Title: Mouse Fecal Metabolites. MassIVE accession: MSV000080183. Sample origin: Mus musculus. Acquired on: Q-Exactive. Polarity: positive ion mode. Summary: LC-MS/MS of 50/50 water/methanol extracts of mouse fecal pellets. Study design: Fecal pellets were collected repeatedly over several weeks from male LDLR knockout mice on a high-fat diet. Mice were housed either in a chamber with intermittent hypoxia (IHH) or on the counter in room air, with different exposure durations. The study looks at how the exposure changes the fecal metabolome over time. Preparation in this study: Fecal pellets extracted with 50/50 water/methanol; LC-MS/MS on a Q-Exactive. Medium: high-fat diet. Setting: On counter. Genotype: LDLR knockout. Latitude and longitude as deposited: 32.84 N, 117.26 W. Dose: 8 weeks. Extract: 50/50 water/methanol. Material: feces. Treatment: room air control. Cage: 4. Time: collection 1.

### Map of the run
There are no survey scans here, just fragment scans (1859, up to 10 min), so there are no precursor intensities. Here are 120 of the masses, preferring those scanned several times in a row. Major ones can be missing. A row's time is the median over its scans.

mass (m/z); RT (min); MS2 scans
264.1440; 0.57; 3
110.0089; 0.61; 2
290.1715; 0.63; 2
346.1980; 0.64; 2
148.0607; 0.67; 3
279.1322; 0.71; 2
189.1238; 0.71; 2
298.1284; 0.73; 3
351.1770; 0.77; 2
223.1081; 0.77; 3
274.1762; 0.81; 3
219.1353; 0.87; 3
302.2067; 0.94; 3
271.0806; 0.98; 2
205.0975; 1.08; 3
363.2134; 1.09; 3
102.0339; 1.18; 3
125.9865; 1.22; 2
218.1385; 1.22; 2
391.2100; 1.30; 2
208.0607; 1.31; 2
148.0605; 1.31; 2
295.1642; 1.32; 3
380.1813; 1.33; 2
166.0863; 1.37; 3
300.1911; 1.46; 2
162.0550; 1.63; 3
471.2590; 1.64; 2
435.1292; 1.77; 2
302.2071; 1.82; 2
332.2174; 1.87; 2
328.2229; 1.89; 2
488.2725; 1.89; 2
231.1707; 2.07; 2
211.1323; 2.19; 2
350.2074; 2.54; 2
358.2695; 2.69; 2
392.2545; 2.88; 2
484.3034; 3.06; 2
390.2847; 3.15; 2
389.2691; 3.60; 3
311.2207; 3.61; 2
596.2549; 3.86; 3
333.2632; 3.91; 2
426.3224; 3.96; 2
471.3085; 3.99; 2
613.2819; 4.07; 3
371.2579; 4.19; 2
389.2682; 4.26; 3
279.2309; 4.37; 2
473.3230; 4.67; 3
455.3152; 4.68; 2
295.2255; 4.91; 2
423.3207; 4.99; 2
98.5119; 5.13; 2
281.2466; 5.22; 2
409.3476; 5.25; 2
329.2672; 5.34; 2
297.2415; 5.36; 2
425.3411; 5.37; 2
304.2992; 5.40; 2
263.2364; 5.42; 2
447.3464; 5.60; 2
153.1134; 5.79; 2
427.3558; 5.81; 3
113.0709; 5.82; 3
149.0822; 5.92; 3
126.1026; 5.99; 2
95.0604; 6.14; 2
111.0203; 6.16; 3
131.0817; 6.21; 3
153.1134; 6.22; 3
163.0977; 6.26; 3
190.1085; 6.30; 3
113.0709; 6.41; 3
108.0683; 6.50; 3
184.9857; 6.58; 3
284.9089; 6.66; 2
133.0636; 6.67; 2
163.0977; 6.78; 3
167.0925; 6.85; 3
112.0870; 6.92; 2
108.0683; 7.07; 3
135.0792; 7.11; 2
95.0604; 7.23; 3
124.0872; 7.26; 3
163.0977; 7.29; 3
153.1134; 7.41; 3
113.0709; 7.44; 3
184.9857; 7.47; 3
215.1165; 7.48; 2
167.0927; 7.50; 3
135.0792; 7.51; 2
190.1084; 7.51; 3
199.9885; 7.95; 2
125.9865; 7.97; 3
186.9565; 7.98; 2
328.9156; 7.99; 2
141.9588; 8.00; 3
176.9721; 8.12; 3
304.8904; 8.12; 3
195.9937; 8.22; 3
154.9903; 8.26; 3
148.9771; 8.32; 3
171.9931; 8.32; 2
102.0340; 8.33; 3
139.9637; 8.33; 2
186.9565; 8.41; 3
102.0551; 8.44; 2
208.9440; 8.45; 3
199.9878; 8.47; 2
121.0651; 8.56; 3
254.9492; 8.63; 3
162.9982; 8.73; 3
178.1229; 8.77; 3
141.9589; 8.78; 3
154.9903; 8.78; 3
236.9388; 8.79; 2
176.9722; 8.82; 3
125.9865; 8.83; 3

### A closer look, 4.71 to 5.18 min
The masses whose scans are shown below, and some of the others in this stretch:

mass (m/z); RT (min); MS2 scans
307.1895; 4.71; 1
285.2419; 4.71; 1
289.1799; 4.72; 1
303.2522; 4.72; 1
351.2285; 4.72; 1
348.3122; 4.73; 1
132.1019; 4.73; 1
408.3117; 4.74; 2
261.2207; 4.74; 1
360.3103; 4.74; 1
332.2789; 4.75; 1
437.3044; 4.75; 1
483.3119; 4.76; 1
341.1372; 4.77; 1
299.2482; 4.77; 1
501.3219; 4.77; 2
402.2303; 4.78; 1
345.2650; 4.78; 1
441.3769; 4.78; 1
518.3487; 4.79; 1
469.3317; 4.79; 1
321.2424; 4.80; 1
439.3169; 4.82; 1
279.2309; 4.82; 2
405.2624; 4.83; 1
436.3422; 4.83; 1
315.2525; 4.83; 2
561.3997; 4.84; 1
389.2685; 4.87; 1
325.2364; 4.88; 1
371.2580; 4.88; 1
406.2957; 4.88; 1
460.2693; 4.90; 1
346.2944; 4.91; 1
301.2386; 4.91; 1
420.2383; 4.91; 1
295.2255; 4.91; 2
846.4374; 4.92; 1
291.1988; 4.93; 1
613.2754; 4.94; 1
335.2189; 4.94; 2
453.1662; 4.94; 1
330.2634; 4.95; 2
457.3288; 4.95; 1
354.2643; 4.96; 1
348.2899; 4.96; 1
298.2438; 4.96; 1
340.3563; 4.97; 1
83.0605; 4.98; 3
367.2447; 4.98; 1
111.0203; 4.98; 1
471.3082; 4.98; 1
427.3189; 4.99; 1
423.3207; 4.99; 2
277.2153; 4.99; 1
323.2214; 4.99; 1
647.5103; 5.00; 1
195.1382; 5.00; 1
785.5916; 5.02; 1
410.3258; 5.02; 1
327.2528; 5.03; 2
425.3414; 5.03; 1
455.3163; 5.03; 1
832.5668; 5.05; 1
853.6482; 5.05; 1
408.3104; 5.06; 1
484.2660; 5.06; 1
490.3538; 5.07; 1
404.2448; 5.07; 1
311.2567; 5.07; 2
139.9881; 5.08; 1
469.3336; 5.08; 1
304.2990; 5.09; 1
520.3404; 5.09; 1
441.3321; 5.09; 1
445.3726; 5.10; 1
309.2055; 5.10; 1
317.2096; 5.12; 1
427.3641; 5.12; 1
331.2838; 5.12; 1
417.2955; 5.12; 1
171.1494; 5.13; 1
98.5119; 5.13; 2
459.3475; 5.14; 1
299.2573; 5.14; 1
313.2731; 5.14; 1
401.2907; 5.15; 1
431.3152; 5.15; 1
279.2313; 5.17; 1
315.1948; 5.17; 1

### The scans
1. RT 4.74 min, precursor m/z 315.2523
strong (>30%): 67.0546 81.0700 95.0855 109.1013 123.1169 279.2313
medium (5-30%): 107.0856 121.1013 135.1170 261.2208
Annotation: Likely formula C18H34O4 ([M+H]+, ion C18H35O4+). Confidence 0.80.
Candidates for C18H34O4 [M+H]+, with the chance of each:
  18-hydroxy-(9,10)-epoxy-octadecanoate, O=C(O)CCCCCCCC1OC1CCCCCCCCO, p=10%
  none of these, p=90%
Fragment ions:
  m/z 67.0546 C5H7+
  m/z 81.0700 C6H9+
  m/z 95.0855 C7H11+
  m/z 107.0856 C8H11+
  m/z 109.1013 C8H13+
  m/z 121.1013 C9H13+
  m/z 123.1169 C9H15+
  m/z 135.1170 C10H15+
  m/z 261.2208 C18H29O+ (loss of 3 H2O)
  m/z 279.2313 C18H31O2+ (loss of 2 H2O)

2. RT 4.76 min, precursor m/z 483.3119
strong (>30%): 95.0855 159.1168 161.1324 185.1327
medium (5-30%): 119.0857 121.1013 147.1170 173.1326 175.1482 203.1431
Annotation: The ion is C30H43O5+. Confidence 0.99.
Fragment ions:
  m/z 95.0855 C7H11+
  m/z 119.0857 C9H11+
  m/z 121.1013 C9H13+
  m/z 147.1170 C11H15+
  m/z 159.1168 C12H15+
  m/z 161.1324 C12H17+
  m/z 173.1326 C13H17+
  m/z 175.1482 C13H19+
  m/z 185.1327 C14H17+
  m/z 203.1431 C14H19O+

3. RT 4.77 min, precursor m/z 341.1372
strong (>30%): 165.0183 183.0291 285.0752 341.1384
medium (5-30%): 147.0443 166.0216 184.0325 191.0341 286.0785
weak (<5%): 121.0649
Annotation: [M+H]+ of C20H20O5. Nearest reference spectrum 8-Prenylnaringenin, CC(C)=CCc1c(O)cc(O)c2c1OC(c1ccc(O)cc1)CC2=O; the fit is partial, so an isomer is as likely. Alternative with the same formula: 6-Prenylnaringenin (CC(C)=CCc1c(O)cc2c(c1O)C(=O)CC(c1ccc(O)cc1)O2). Belongs to Flavonoids.
Fragment ions:
  m/z 121.0649 C8H9O+
  m/z 147.0443 C9H7O2+
  m/z 165.0183 C8H5O4+
  m/z 183.0291 C8H7O5+
  m/z 191.0341 C10H7O4+
  m/z 285.0752 C16H13O5+ (loss of C4H8)
  m/z 341.1384 C20H21O5+ precursor

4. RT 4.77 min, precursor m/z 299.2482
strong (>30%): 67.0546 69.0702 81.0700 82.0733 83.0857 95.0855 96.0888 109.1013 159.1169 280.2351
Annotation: Low-mass fragments fit 159.1169 C12H15+, 109.1013 C8H13+, 95.0855 C7H11+, 83.0857 C6H11+, 81.0700 C6H9+, 69.0702 C5H9+, 67.0546 C5H7+. No confident formula. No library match.

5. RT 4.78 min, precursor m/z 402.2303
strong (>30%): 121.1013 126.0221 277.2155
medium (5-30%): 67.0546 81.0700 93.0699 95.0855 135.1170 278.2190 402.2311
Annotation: A weak lead: FA 18:3;O amide of taurine, C20H35NO5S, [M+H]+. Confidence 0.62.
Fragment ions:
  m/z 67.0546 C5H7+
  m/z 81.0700 C6H9+
  m/z 93.0699 C7H9+
  m/z 95.0855 C7H11+
  m/z 121.1013 C9H13+
  m/z 126.0221 C2H8NO3S+
  m/z 135.1170 C10H15+
  m/z 277.2155 C18H29O2+
  m/z 402.2311 C20H36NO5S+ precursor

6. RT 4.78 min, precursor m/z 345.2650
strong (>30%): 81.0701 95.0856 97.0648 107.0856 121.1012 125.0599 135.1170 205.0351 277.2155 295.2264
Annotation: Likely formula C19H36O5 ([M+H]+, ion C19H37O5+). Confidence 0.94. Class: Fatty Acyls.
Fragment ions:
  m/z 81.0701 C6H9+
  m/z 95.0856 C7H11+
  m/z 97.0648 C6H9O+
  m/z 107.0856 C8H11+
  m/z 121.1012 C9H13+
  m/z 125.0599 C7H9O2+
  m/z 135.1170 C10H15+
  m/z 277.2155 C18H29O2+
  m/z 295.2264 C18H31O3+

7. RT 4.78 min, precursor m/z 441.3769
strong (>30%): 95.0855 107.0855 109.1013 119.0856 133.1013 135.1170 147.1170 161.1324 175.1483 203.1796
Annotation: Ranked ion formulas (unconfirmed): C24H49N4O3+ 0.55. The first would be C24H48N4O3 as [M+H]+. Assuming C24H49N4O3+: fragments: 203.1796 C15H23+, 175.1483 C13H19+, 161.1324 C12H17+, 147.1170 C11H15+, 135.1170 C10H15+, 133.1013 C10H13+, 119.0856 C9H11+, 109.1013 C8H13+, 107.0855 C8H11+, 95.0855 C7H11+. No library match. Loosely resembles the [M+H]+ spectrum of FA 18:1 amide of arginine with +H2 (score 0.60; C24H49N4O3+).

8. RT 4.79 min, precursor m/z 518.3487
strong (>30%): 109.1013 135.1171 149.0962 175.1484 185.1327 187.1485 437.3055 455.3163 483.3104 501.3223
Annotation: Likely formula C30H44O6 ([M+NH4]+, ion C30H48NO6+). Confidence 0.99.
Fragment ions:
  m/z 109.1013 C8H13+
  m/z 135.1171 C10H15+
  m/z 149.0962 C10H13O+
  m/z 175.1484 C13H19+
  m/z 185.1327 C14H17+
  m/z 187.1485 C14H19+
  m/z 437.3055 C29H41O3+
  m/z 455.3163 C29H43O4+ (loss of CH5NO2)
  m/z 483.3104 C30H43O5+ (loss of H2O + NH3)
  m/z 501.3223 C30H45O6+ (loss of NH3)

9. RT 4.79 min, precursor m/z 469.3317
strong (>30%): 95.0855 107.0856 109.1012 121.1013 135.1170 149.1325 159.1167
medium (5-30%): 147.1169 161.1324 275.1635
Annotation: The ion is C30H45O4+. Confidence 1.00. Class: Prenol lipids.
Fragment ions:
  m/z 95.0855 C7H11+
  m/z 107.0856 C8H11+
  m/z 109.1012 C8H13+
  m/z 121.1013 C9H13+
  m/z 135.1170 C10H15+
  m/z 147.1169 C11H15+
  m/z 149.1325 C11H17+
  m/z 159.1167 C12H15+
  m/z 161.1324 C12H17+
  m/z 275.1635 C17H23O3+

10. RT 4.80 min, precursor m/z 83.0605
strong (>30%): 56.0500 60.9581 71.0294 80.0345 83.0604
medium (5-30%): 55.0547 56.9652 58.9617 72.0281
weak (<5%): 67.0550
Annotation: The ion is C4H7N2+. This scan alone may not settle the call. Much of the strong signal is not assigned to this ion.

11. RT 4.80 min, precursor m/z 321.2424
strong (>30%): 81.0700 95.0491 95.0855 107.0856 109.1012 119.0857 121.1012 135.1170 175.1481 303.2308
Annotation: Likely formula C20H32O3 ([M+H]+, ion C20H33O3+). Confidence 0.76.
Fragment ions:
  m/z 81.0700 C6H9+
  m/z 95.0491 C6H7O+
  m/z 95.0855 C7H11+
  m/z 107.0856 C8H11+
  m/z 109.1012 C8H13+
  m/z 119.0857 C9H11+
  m/z 121.1012 C9H13+
  m/z 135.1170 C10H15+
  m/z 175.1481 C13H19+
  m/z 303.2308 C20H31O2+ (loss of H2O)

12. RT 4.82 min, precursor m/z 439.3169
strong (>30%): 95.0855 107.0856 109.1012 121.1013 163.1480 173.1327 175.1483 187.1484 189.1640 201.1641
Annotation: Best ion formula, uncertain: C29H43O3+. This ion alone may not settle the call. Confidence 0.69.
Fragment ions:
  m/z 95.0855 C7H11+
  m/z 107.0856 C8H11+
  m/z 109.1012 C8H13+
  m/z 121.1013 C9H13+
  m/z 163.1480 C12H19+
  m/z 173.1327 C13H17+
  m/z 175.1483 C13H19+
  m/z 187.1484 C14H19+
  m/z 189.1640 C14H21+
  m/z 201.1641 C15H21+

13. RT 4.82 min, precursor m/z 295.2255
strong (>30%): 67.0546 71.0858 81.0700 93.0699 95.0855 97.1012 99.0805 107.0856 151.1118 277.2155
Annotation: The ion is C18H31O3+. Confidence 1.00.
Fragment ions:
  m/z 67.0546 C5H7+
  m/z 71.0858 C5H11+
  m/z 81.0700 C6H9+
  m/z 93.0699 C7H9+
  m/z 95.0855 C7H11+
  m/z 97.1012 C7H13+
  m/z 99.0805 C6H11O+
  m/z 107.0856 C8H11+
  m/z 151.1118 C10H15O+
  m/z 277.2155 C18H29O2+ (loss of H2O)

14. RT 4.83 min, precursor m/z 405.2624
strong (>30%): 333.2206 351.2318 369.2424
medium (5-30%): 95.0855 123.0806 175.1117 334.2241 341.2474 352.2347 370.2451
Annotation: Likely formula C24H36O5 ([M+H]+, ion C24H37O5+). Confidence 0.93. Class: Steroids and steroid derivatives.
Candidates for C24H36O5 [M+H]+, with the chance of each:
  6,7-diketolithocholic acid, CC(CCC(=O)O)C1CCC2C3C(=O)C(=O)C4CC(O)CCC4(C)C3CCC12C, p=7%
  2beta,3beta-Dihydroxy-6-oxo-5alpha-chol-7-en-24-oic acid, CC(CCC(=O)O)C1CCC2C3=CC(=O)C4CC(O)C(O)CC4(C)C3CCC21C, p=4%
  none of these, p=89%
Fragment ions:
  m/z 95.0855 C7H11+
  m/z 123.0806 C8H11O+
  m/z 175.1117 C12H15O+
  m/z 333.2206 C24H29O+
  m/z 341.2474 C23H33O2+ (loss of CH2O2 + H2O)
  m/z 351.2318 C24H31O2+ (loss of 3 H2O)
  m/z 369.2424 C24H33O3+ (loss of 2 H2O)

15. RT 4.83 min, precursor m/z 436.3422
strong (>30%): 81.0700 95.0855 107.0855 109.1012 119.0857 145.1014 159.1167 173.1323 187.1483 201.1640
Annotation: The ion is C26H46NO4+. This scan alone may not settle the call. Confidence 0.97.
Fragment ions:
  m/z 81.0700 C6H9+
  m/z 95.0855 C7H11+
  m/z 107.0855 C8H11+
  m/z 109.1012 C8H13+
  m/z 119.0857 C9H11+
  m/z 145.1014 C11H13+
  m/z 159.1167 C12H15+
  m/z 173.1323 C13H17+
  m/z 187.1483 C14H19+
  m/z 201.1640 C15H21+

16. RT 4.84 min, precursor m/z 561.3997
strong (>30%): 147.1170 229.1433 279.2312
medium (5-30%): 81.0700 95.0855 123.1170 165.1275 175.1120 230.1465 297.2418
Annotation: Likely formula C30H56O9 ([M+H]+, ion C30H57O9+). Confidence 0.94.
Fragment ions:
  m/z 81.0700 C6H9+
  m/z 95.0855 C7H11+
  m/z 123.1170 C9H15+
  m/z 147.1170 C11H15+
  m/z 165.1275 C11H17O+
  m/z 175.1120 C12H15O+
  m/z 229.1433 C12H21O4+
  m/z 279.2312 C18H31O2+
  m/z 297.2418 C18H33O3+

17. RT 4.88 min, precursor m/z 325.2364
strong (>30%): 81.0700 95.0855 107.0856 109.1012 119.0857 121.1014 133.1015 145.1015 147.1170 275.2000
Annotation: The ion is C19H33O4+. Confidence 1.00.
Fragment ions:
  m/z 81.0700 C6H9+
  m/z 95.0855 C7H11+
  m/z 107.0856 C8H11+
  m/z 109.1012 C8H13+
  m/z 119.0857 C9H11+
  m/z 121.1014 C9H13+
  m/z 133.1015 C10H13+
  m/z 145.1015 C11H13+
  m/z 147.1170 C11H15+
  m/z 275.2000 C18H27O2+

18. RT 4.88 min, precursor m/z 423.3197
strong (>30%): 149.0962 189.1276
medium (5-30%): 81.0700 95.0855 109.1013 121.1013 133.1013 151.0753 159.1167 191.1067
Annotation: Best ion formula, uncertain: C27H44NaO2+. This ion alone may not settle the call. Confidence 0.72.
Fragment ions:
  m/z 81.0700 C6H9+
  m/z 95.0855 C7H11+
  m/z 109.1013 C8H13+
  m/z 121.1013 C9H13+
  m/z 133.1013 C10H13+
  m/z 149.0962 C10H13O+
  m/z 151.0753 C9H11O2+
  m/z 159.1167 C12H15+
  m/z 189.1276 C13H17O+
  m/z 191.1067 C12H15O2+

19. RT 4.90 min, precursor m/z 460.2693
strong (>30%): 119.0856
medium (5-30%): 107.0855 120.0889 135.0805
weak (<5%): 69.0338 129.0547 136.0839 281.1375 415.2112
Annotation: Low-mass fragments fit 119.0856 C9H11+, 107.0855 C8H11+. No confident formula. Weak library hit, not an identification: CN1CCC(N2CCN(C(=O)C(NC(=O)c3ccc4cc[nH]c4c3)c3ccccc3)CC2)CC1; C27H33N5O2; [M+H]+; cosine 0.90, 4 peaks.

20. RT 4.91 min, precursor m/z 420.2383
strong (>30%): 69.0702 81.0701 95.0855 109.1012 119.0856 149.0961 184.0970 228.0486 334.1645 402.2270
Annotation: Precursor loses H2O to 402.2270. Low-mass fragments fit 119.0856 C9H11+, 109.1012 C8H13+, 95.0855 C7H11+, 81.0701 C6H9+, 69.0702 C5H9+. No confident formula. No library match.

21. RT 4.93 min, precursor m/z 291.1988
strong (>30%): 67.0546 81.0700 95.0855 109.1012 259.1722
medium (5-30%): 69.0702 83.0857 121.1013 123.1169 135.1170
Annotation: Precursor loses CH4O to 259.1722. Ranked ion formulas (unconfirmed): C15H31O3S+ 0.53. The first would be C15H30O3S as [M+H]+. Assuming C15H31O3S+: peaks explained: 259.1722 C14H27O2S+, 135.1170 C10H15+, 123.1169 C9H15+, 121.1013 C9H13+, 109.1012 C8H13+, 95.0855 C7H11+, 83.0857 C6H11+, 81.0700 C6H9+, 69.0702 C5H9+, 67.0546 C5H7+. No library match.

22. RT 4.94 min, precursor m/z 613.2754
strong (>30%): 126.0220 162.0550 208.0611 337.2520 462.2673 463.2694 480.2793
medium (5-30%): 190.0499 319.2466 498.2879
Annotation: [M+NH4]+ of C26H45NO10S2; a weak lead is 3-Sulfocholyltaurine, CC(CCC(=O)NCCS(=O)(=O)O)C1CCC2C3C(O)CC4CC(OS(=O)(=O)O)CCC4(C)C3CC(O)C12C or something close to it. Confidence 0.52. Class: Steroids and steroid derivatives.
Candidates for C26H45NO10S2 [M+NH4]+, with the chance of each:
  3-Sulfocholyltaurine, CC(CCC(=O)NCCS(=O)(=O)O)C1CCC2C3C(O)CC4CC(OS(=O)(=O)O)CCC4(C)C3CC(O)C12C, p=10%
  CC(CCC(=O)NCCS(=O)(=O)O)C1CCC2C3C(OS(=O)(=O)O)CC4CC(O)CCC4(C)C3CC(O)C12C, p=7%
  CC(CCC(=O)NCCS(=O)(=O)O)C1CCC2C3C(O)CC4CC(O)CCC4(C)C3CC(OS(=O)(=O)O)C12C (in silico), p=3%
  none of these, p=80%
Fragment ions:
  m/z 126.0220 C2H8NO3S+
  m/z 162.0550 C9H8NO2+
  m/z 190.0499 C10H8NO3+
  m/z 208.0611 C10H10NO4+

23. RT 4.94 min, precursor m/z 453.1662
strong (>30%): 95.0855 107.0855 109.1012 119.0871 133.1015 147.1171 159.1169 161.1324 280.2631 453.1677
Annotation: Low-mass fragments fit 161.1324 C12H17+, 159.1169 C12H15+, 147.1171 C11H15+, 133.1015 C10H13+, 109.1012 C8H13+, 107.0855 C8H11+, 95.0855 C7H11+. No confident formula. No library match.

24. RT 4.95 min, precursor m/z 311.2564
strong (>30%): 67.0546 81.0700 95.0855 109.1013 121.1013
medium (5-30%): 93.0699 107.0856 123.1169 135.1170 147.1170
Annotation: The ion is C19H35O3+. This scan alone may not settle the call. Confidence 0.97.
Fragment ions:
  m/z 67.0546 C5H7+
  m/z 81.0700 C6H9+
  m/z 93.0699 C7H9+
  m/z 95.0855 C7H11+
  m/z 107.0856 C8H11+
  m/z 109.1013 C8H13+
  m/z 121.1013 C9H13+
  m/z 123.1169 C9H15+
  m/z 135.1170 C10H15+
  m/z 147.1170 C11H15+

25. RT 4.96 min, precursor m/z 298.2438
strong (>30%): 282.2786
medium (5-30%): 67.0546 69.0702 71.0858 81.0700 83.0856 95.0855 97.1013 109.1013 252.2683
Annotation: Low-mass fragments fit 97.1013 C7H13+, 95.0855 C7H11+, 83.0856 C6H11+, 81.0700 C6H9+, 71.0858 C5H11+, 69.0702 C5H9+, 67.0546 C5H7+. No confident formula. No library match.

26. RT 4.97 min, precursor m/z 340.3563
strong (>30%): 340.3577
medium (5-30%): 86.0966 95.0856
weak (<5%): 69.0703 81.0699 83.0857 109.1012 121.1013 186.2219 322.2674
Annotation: Best ion formula, uncertain: C22H46NO+. Confidence 0.70.
Fragment ions:
  m/z 69.0703 C5H9+
  m/z 81.0699 C6H9+
  m/z 83.0857 C6H11+
  m/z 86.0966 C5H12N+
  m/z 95.0856 C7H11+
  m/z 109.1012 C8H13+
  m/z 121.1013 C9H13+
  m/z 186.2219 C12H28N+
  m/z 340.3577 C22H46NO+ precursor

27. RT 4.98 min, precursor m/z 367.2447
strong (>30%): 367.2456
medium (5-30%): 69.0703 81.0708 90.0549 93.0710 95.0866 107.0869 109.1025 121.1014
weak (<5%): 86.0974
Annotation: Low-mass fragments fit 121.1014 C9H13+, 109.1025 C8H13+, 107.0869 C8H11+, 95.0866 C7H11+, 93.0710 C7H9+, 90.0549 C3H8NO2+, 86.0974 C5H12N+, 81.0708 C6H9+, 69.0703 C5H9+. Commonly read as 86.0974 (leucine or isoleucine immonium), though other structures fit. No confident formula. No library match.

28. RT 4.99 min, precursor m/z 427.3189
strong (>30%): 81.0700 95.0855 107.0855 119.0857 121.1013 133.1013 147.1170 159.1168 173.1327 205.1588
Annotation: Low-mass fragments fit 173.1327 C13H17+, 159.1168 C12H15+, 147.1170 C11H15+, 133.1013 C10H13+, 121.1013 C9H13+, 119.0857 C9H11+, 107.0855 C8H11+, 95.0855 C7H11+, 81.0700 C6H9+. Ranked ion formulas (unconfirmed): C23H43N2O5+ 0.09. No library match.

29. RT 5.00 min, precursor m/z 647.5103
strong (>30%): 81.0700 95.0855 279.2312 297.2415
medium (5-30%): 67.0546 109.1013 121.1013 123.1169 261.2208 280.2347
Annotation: Low-mass fragments fit 123.1169 C9H15+, 121.1013 C9H13+, 109.1013 C8H13+, 95.0855 C7H11+, 81.0700 C6H9+, 67.0546 C5H7+. No confident formula. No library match.

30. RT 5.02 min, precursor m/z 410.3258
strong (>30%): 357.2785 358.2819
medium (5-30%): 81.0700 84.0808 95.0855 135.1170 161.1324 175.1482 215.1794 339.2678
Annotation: Likely Deoxycholic acid, CC(CCC(=O)O)C1CCC2C3CCC4CC(O)CCC4(C)C3CC(O)C12C or a close isomer (C24H40O4, [M+NH4]+). Confidence 0.85. Class: Steroids and steroid derivatives.
Candidates for C24H40O4 [M+NH4]+, with the chance of each:
  Deoxycholic acid, CC(CCC(=O)O)C1CCC2C3CCC4CC(O)CCC4(C)C3CC(O)C12C, p=41%
  Hyodeoxycholic acid, CC(CCC(=O)O)C1CCC2C3CC(O)C4CC(O)CCC4(C)C3CCC12C, p=8%
  ChenoDeoxyCholic acid, CC(CCC(=O)O)C1CCC2C3C(O)CC4CC(O)CCC4(C)C3CCC12C, p=8%
  CC(CCC(=O)O)C1CCC2C3CCC4CC(O)CCC4(C)C3C(O)CC12C, p=4%
  11beta,12beta-Dihydroxy-5beta-cholan-24-oic Acid, CC(CCC(=O)O)C1CCC2C3CCC4CCCCC4(C)C3C(O)C(O)C12C, p=4%
  none of these, p=35%
Fragment ions:
  m/z 81.0700 C6H9+
  m/z 95.0855 C7H11+
  m/z 135.1170 C10H15+
  m/z 161.1324 C12H17+
  m/z 175.1482 C13H19+
  m/z 215.1794 C16H23+
  m/z 339.2678 C24H35O+
  m/z 357.2785 C24H37O2+ (loss of 2 H2O + NH3)

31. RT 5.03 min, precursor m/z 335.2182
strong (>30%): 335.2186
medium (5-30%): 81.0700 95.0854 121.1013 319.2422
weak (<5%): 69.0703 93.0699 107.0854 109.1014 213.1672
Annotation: Low-mass fragments fit 121.1013 C9H13+, 109.1014 C8H13+, 107.0854 C8H11+, 95.0854 C7H11+, 93.0699 C7H9+, 81.0700 C6H9+, 69.0703 C5H9+. No confident formula. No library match.

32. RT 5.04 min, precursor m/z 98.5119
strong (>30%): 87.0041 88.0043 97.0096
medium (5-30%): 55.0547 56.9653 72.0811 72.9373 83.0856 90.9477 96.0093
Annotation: No confident formula. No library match.

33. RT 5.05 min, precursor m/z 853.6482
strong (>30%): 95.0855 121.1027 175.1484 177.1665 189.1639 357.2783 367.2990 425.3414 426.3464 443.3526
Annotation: Low-mass fragments fit 95.0855 C7H11+. No confident formula. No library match.

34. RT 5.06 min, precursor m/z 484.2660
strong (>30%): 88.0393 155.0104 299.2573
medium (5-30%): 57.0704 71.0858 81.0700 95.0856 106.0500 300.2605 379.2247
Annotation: A weak lead: LPS 15:0, C21H42NO9P, [M+H]+. Confidence 0.59.
Fragment ions:
  m/z 57.0704 C4H9+
  m/z 71.0858 C5H11+
  m/z 81.0700 C6H9+
  m/z 88.0393 C3H6NO2+
  m/z 95.0856 C7H11+
  m/z 106.0500 C3H8NO3+
  m/z 155.0104 C3H8O5P+
  m/z 299.2573 C18H35O3+
  m/z 379.2247 C18H36O6P+

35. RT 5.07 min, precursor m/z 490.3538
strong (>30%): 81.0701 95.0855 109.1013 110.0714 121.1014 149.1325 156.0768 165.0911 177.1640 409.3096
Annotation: Likely formula C29H44O5 ([M+NH4]+, ion C29H48NO5+). Confidence 0.96.
Fragment ions:
  m/z 81.0701 C6H9+
  m/z 95.0855 C7H11+
  m/z 109.1013 C8H13+
  m/z 121.1014 C9H13+
  m/z 149.1325 C11H17+
  m/z 165.0911 C10H13O2+
  m/z 177.1640 C13H21+
  m/z 409.3096 C28H41O2+

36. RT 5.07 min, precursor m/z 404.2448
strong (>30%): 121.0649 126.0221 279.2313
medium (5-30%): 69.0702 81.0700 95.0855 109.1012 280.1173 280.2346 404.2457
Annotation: A weak lead: FA 18:2;O amide of taurine, C20H37NO5S, [M+H]+. Confidence 0.66.
Fragment ions:
  m/z 69.0702 C5H9+
  m/z 81.0700 C6H9+
  m/z 95.0855 C7H11+
  m/z 109.1012 C8H13+
  m/z 121.0649 C8H9O+
  m/z 126.0221 C2H8NO3S+
  m/z 279.2313 C18H31O2+
  m/z 404.2457 C20H38NO5S+ precursor

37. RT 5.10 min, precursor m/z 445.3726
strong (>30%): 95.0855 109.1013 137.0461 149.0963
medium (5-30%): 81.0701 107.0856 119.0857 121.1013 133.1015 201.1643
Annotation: Low-mass fragments fit 133.1015 C10H13+, 121.1013 C9H13+, 119.0857 C9H11+, 109.1013 C8H13+, 107.0856 C8H11+, 95.0855 C7H11+, 81.0701 C6H9+. No confident formula. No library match.

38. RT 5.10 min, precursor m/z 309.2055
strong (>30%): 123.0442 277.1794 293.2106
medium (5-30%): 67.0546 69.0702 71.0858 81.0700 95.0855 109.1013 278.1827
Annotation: Best ion formula, uncertain: C18H29O4+. Confidence 0.51.
Fragment ions:
  m/z 67.0546 C5H7+
  m/z 69.0702 C5H9+
  m/z 71.0858 C5H11+
  m/z 81.0700 C6H9+
  m/z 95.0855 C7H11+
  m/z 109.1013 C8H13+
  m/z 123.0442 C7H7O2+
  m/z 277.1794 C17H25O3+ (loss of CH4O)

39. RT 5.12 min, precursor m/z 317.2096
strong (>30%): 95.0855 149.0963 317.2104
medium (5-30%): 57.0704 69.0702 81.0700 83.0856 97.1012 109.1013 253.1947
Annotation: Best ion formula, uncertain: C20H29O3+. Confidence 0.56.
Fragment ions:
  m/z 57.0704 C4H9+
  m/z 69.0702 C5H9+
  m/z 81.0700 C6H9+
  m/z 83.0856 C6H11+
  m/z 95.0855 C7H11+
  m/z 97.1012 C7H13+
  m/z 109.1013 C8H13+
  m/z 149.0963 C10H13O+
  m/z 253.1947 C19H25+ (loss of CH2O2 + H2O)
  m/z 317.2104 C20H29O3+ precursor

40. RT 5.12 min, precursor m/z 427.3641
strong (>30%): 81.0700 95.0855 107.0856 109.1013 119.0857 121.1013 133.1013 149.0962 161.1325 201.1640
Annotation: Ranked ion formulas (unconfirmed): C23H47N4O3+ 0.78. The first would be C23H46N4O3 as [M+H]+. Assuming C23H47N4O3+: fragments: 201.1640 C15H21+, 161.1325 C12H17+, 149.0962 C10H13O+, 133.1013 C10H13+, 121.1013 C9H13+, 119.0857 C9H11+, 109.1013 C8H13+, 107.0856 C8H11+, 95.0855 C7H11+, 81.0700 C6H9+. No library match. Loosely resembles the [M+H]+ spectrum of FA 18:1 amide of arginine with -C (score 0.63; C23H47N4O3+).

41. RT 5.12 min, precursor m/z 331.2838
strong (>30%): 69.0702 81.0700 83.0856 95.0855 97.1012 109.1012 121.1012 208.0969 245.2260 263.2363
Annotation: Likely formula C19H38O4 ([M+H]+, ion C19H39O4+). Confidence 0.99. Class: Fatty Acyls.
Candidates for C19H38O4 [M+H]+, with the chance of each:
  methyl 9,18-dihydroxyoctadecanoate, COC(=O)CCCCCCCC(O)CCCCCCCCCO, p=18%
  methyl 10,18-dihydroxyoctadecanoate, COC(=O)CCCCCCCCC(O)CCCCCCCCO, p=16%
  methyl 9,10-dihydroxyoctadecanoate, CCCCCCCCC(O)C(O)CCCCCCCC(=O)OC, p=4%
  none of these, p=62%
Fragment ions:
  m/z 69.0702 C5H9+
  m/z 81.0700 C6H9+
  m/z 83.0856 C6H11+
  m/z 95.0855 C7H11+
  m/z 97.1012 C7H13+
  m/z 109.1012 C8H13+
  m/z 121.1012 C9H13+
  m/z 245.2260 C18H29+
  m/z 263.2363 C18H31O+

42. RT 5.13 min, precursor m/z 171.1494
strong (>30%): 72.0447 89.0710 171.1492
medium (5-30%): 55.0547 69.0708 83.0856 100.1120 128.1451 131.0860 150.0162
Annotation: Tentatively 3-Cyclohexyl-1,1-dimethylurea, CN(C)C(=O)NC1CCCCC1 (C9H18N2O, [M+H]+). Confidence 0.63.
Candidates for C9H18N2O [M+H]+, with the chance of each:
  3-Cyclohexyl-1,1-dimethylurea, CN(C)C(=O)NC1CCCCC1, p=63%
  none of these, p=37%
Fragment ions:
  m/z 55.0547 C4H7+
  m/z 69.0708 C5H9+
  m/z 72.0447 C3H6NO+ (loss of C6H13N)
  m/z 83.0856 C6H11+ (loss of C3H8N2O)
  m/z 89.0710 C3H9N2O+ (loss of C6H10)
  m/z 100.1120 C6H14N+ (loss of C3H5NO)
  m/z 171.1492 C9H19N2O+ precursor

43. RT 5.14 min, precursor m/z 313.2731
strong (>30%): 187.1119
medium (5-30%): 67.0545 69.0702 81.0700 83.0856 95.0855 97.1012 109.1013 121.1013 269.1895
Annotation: The ion is C19H37O3+. Possibly formed in the source. Much of the strong signal is not assigned to this ion.

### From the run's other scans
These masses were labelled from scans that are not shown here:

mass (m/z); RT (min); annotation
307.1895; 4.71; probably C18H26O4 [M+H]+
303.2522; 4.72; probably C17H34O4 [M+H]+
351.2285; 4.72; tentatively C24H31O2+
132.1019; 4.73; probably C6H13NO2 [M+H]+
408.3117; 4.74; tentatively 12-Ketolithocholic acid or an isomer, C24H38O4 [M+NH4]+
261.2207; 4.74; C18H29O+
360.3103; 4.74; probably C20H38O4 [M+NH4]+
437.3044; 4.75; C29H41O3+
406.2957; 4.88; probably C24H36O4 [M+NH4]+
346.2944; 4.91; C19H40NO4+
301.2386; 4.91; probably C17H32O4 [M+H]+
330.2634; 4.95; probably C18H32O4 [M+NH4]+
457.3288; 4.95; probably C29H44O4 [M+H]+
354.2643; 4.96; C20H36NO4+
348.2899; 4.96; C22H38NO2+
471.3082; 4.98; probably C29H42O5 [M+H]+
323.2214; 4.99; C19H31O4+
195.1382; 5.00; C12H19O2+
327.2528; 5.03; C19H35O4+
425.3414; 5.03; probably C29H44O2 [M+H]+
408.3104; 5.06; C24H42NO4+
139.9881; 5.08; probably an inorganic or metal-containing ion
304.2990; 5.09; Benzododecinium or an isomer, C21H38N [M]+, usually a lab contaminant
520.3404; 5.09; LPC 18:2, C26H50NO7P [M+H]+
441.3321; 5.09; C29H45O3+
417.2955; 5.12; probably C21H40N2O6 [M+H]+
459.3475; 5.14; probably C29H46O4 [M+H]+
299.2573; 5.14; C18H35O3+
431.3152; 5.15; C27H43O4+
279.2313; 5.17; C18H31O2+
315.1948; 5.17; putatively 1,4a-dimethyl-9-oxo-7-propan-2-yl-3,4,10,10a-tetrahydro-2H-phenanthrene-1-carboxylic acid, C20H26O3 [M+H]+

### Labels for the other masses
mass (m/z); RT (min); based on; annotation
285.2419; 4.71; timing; probably [M+H-H2O]+ of the molecule that gives 303.2522 (C17H34O4)
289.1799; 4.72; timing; probably [M+H-H2O]+ of the molecule that gives 307.1895 (C18H26O4)
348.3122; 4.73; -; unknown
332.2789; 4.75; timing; probably [M+NH4]+ of the molecule that gives 315.2525 (C18H34O4)
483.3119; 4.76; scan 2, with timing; probably [M+H-H2O]+ of the molecule that gives 518.3487 (C30H44O6)
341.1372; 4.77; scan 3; tentatively 8-Prenylnaringenin or an isomer, C20H20O5 [M+H]+
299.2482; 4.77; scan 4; unknown
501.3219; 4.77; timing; probably [M+H]+ of the molecule that gives 518.3487 (C30H44O6)
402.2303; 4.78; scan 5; tentatively FA 18:3;O amide of taurine, C20H35NO5S [M+H]+
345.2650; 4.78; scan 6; probably C19H36O5 [M+H]+
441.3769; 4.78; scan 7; unknown
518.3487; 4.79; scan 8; probably C30H44O6 [M+NH4]+
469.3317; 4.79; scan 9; C30H45O4+
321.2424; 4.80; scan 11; probably C20H32O3 [M+H]+
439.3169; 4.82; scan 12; tentatively C29H43O3+
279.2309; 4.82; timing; probably [M+H-2H2O]+ of the molecule that gives 315.2525 (C18H34O4)
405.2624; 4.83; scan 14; probably C24H36O5 [M+H]+
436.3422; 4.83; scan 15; probably C26H46NO4+
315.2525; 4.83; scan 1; probably C18H34O4 [M+H]+
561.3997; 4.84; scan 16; probably C30H56O9 [M+H]+
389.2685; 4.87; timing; probably [M+H]+ of the molecule that gives 406.2957 (C24H36O4)
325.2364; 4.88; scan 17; C19H33O4+
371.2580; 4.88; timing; probably [M+H-H2O]+ of the molecule that gives 406.2957 (C24H36O4)
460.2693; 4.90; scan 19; unknown
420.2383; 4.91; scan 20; unknown
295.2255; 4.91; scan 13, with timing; probably [M+H-H2O]+ of the molecule that gives 330.2634 (C18H32O4)
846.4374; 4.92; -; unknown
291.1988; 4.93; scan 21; unknown
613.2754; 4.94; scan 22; tentatively 3-Sulfocholyltaurine or an isomer, C26H45NO10S2 [M+NH4]+
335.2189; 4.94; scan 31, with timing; probably [M+Na]+ of the molecule that gives 330.2634 (C18H32O4)
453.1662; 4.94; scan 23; unknown
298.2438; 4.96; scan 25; unknown
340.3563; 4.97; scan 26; tentatively C22H46NO+
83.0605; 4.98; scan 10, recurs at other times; probably C4H7N2+ (the spectrum may be mixed) (perhaps background, or a peak's tail)
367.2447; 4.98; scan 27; unknown
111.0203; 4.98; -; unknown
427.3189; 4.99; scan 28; unknown
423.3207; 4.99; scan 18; tentatively C27H44NaO2+
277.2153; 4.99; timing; probably [M+H-2H2O]+ of the molecule that gives 330.2634 (C18H32O4)
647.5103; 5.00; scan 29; unknown
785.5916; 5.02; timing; probably [2M+H]+ of the molecule that gives 410.3258 (likely Deoxycholic acid or an isomer)
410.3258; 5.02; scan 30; likely Deoxycholic acid or an isomer, C24H40O4 [M+NH4]+
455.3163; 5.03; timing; probably [M+H-H2O]+ of the molecule that gives 490.3538 (C29H44O5)
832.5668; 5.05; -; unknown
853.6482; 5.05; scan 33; unknown
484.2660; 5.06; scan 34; tentatively LPS 15:0, C21H42NO9P [M+H]+
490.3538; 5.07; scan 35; probably C29H44O5 [M+NH4]+
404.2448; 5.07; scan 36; tentatively FA 18:2;O amide of taurine, C20H37NO5S [M+H]+
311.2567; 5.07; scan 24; probably C19H35O3+
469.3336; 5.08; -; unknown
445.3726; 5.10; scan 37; unknown
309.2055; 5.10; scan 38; tentatively C18H29O4+
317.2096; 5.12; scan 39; tentatively C20H29O3+
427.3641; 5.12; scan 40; unknown
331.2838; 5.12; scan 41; probably C19H38O4 [M+H]+
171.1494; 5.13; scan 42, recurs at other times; tentatively 3-Cyclohexyl-1,1-dimethylurea, C9H18N2O [M+H]+ (perhaps background, or a peak's tail)
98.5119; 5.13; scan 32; unknown
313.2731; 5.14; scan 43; probably C19H37O3+ (the spectrum may be mixed)
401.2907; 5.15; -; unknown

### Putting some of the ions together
- At 4.71 min, 2 masses probably come from one molecule, C18H26O4: 307.1895 [M+H]+ and 289.1799 [M+H-H2O]+.
- At 4.72 min, 2 masses probably come from one molecule, C17H34O4: 303.2522 [M+H]+ and 285.2419 [M+H-H2O]+.
- At 4.79 min, 3 masses probably come from one molecule, C30H44O6: 518.3487 [M+NH4]+, 501.3219 [M+H]+ and 483.3119 [M+H-H2O]+.
- At 4.83 min, 3 masses probably come from one molecule, C18H34O4: 315.2525 [M+H]+, 332.2789 [M+NH4]+ and 279.2309 [M+H-2H2O]+.
- At 4.88 min, 3 masses probably come from one molecule, C24H36O4: 406.2957 [M+NH4]+, 389.2685 [M+H]+ and 371.2580 [M+H-H2O]+.
- At 4.95 min, 4 masses probably come from one molecule, C18H32O4: 330.2634 [M+NH4]+, 335.2189 [M+Na]+, 295.2255 [M+H-H2O]+ and 277.2153 [M+H-2H2O]+.
- At 5.02 min, 2 masses probably come from one molecule, likely Deoxycholic acid or an isomer (C24H40O4): 410.3258 [M+NH4]+ and 785.5916 [2M+H]+.
- At 5.07 min, 2 masses probably come from one molecule, C29H44O5: 490.3538 [M+NH4]+ and 455.3163 [M+H-H2O]+.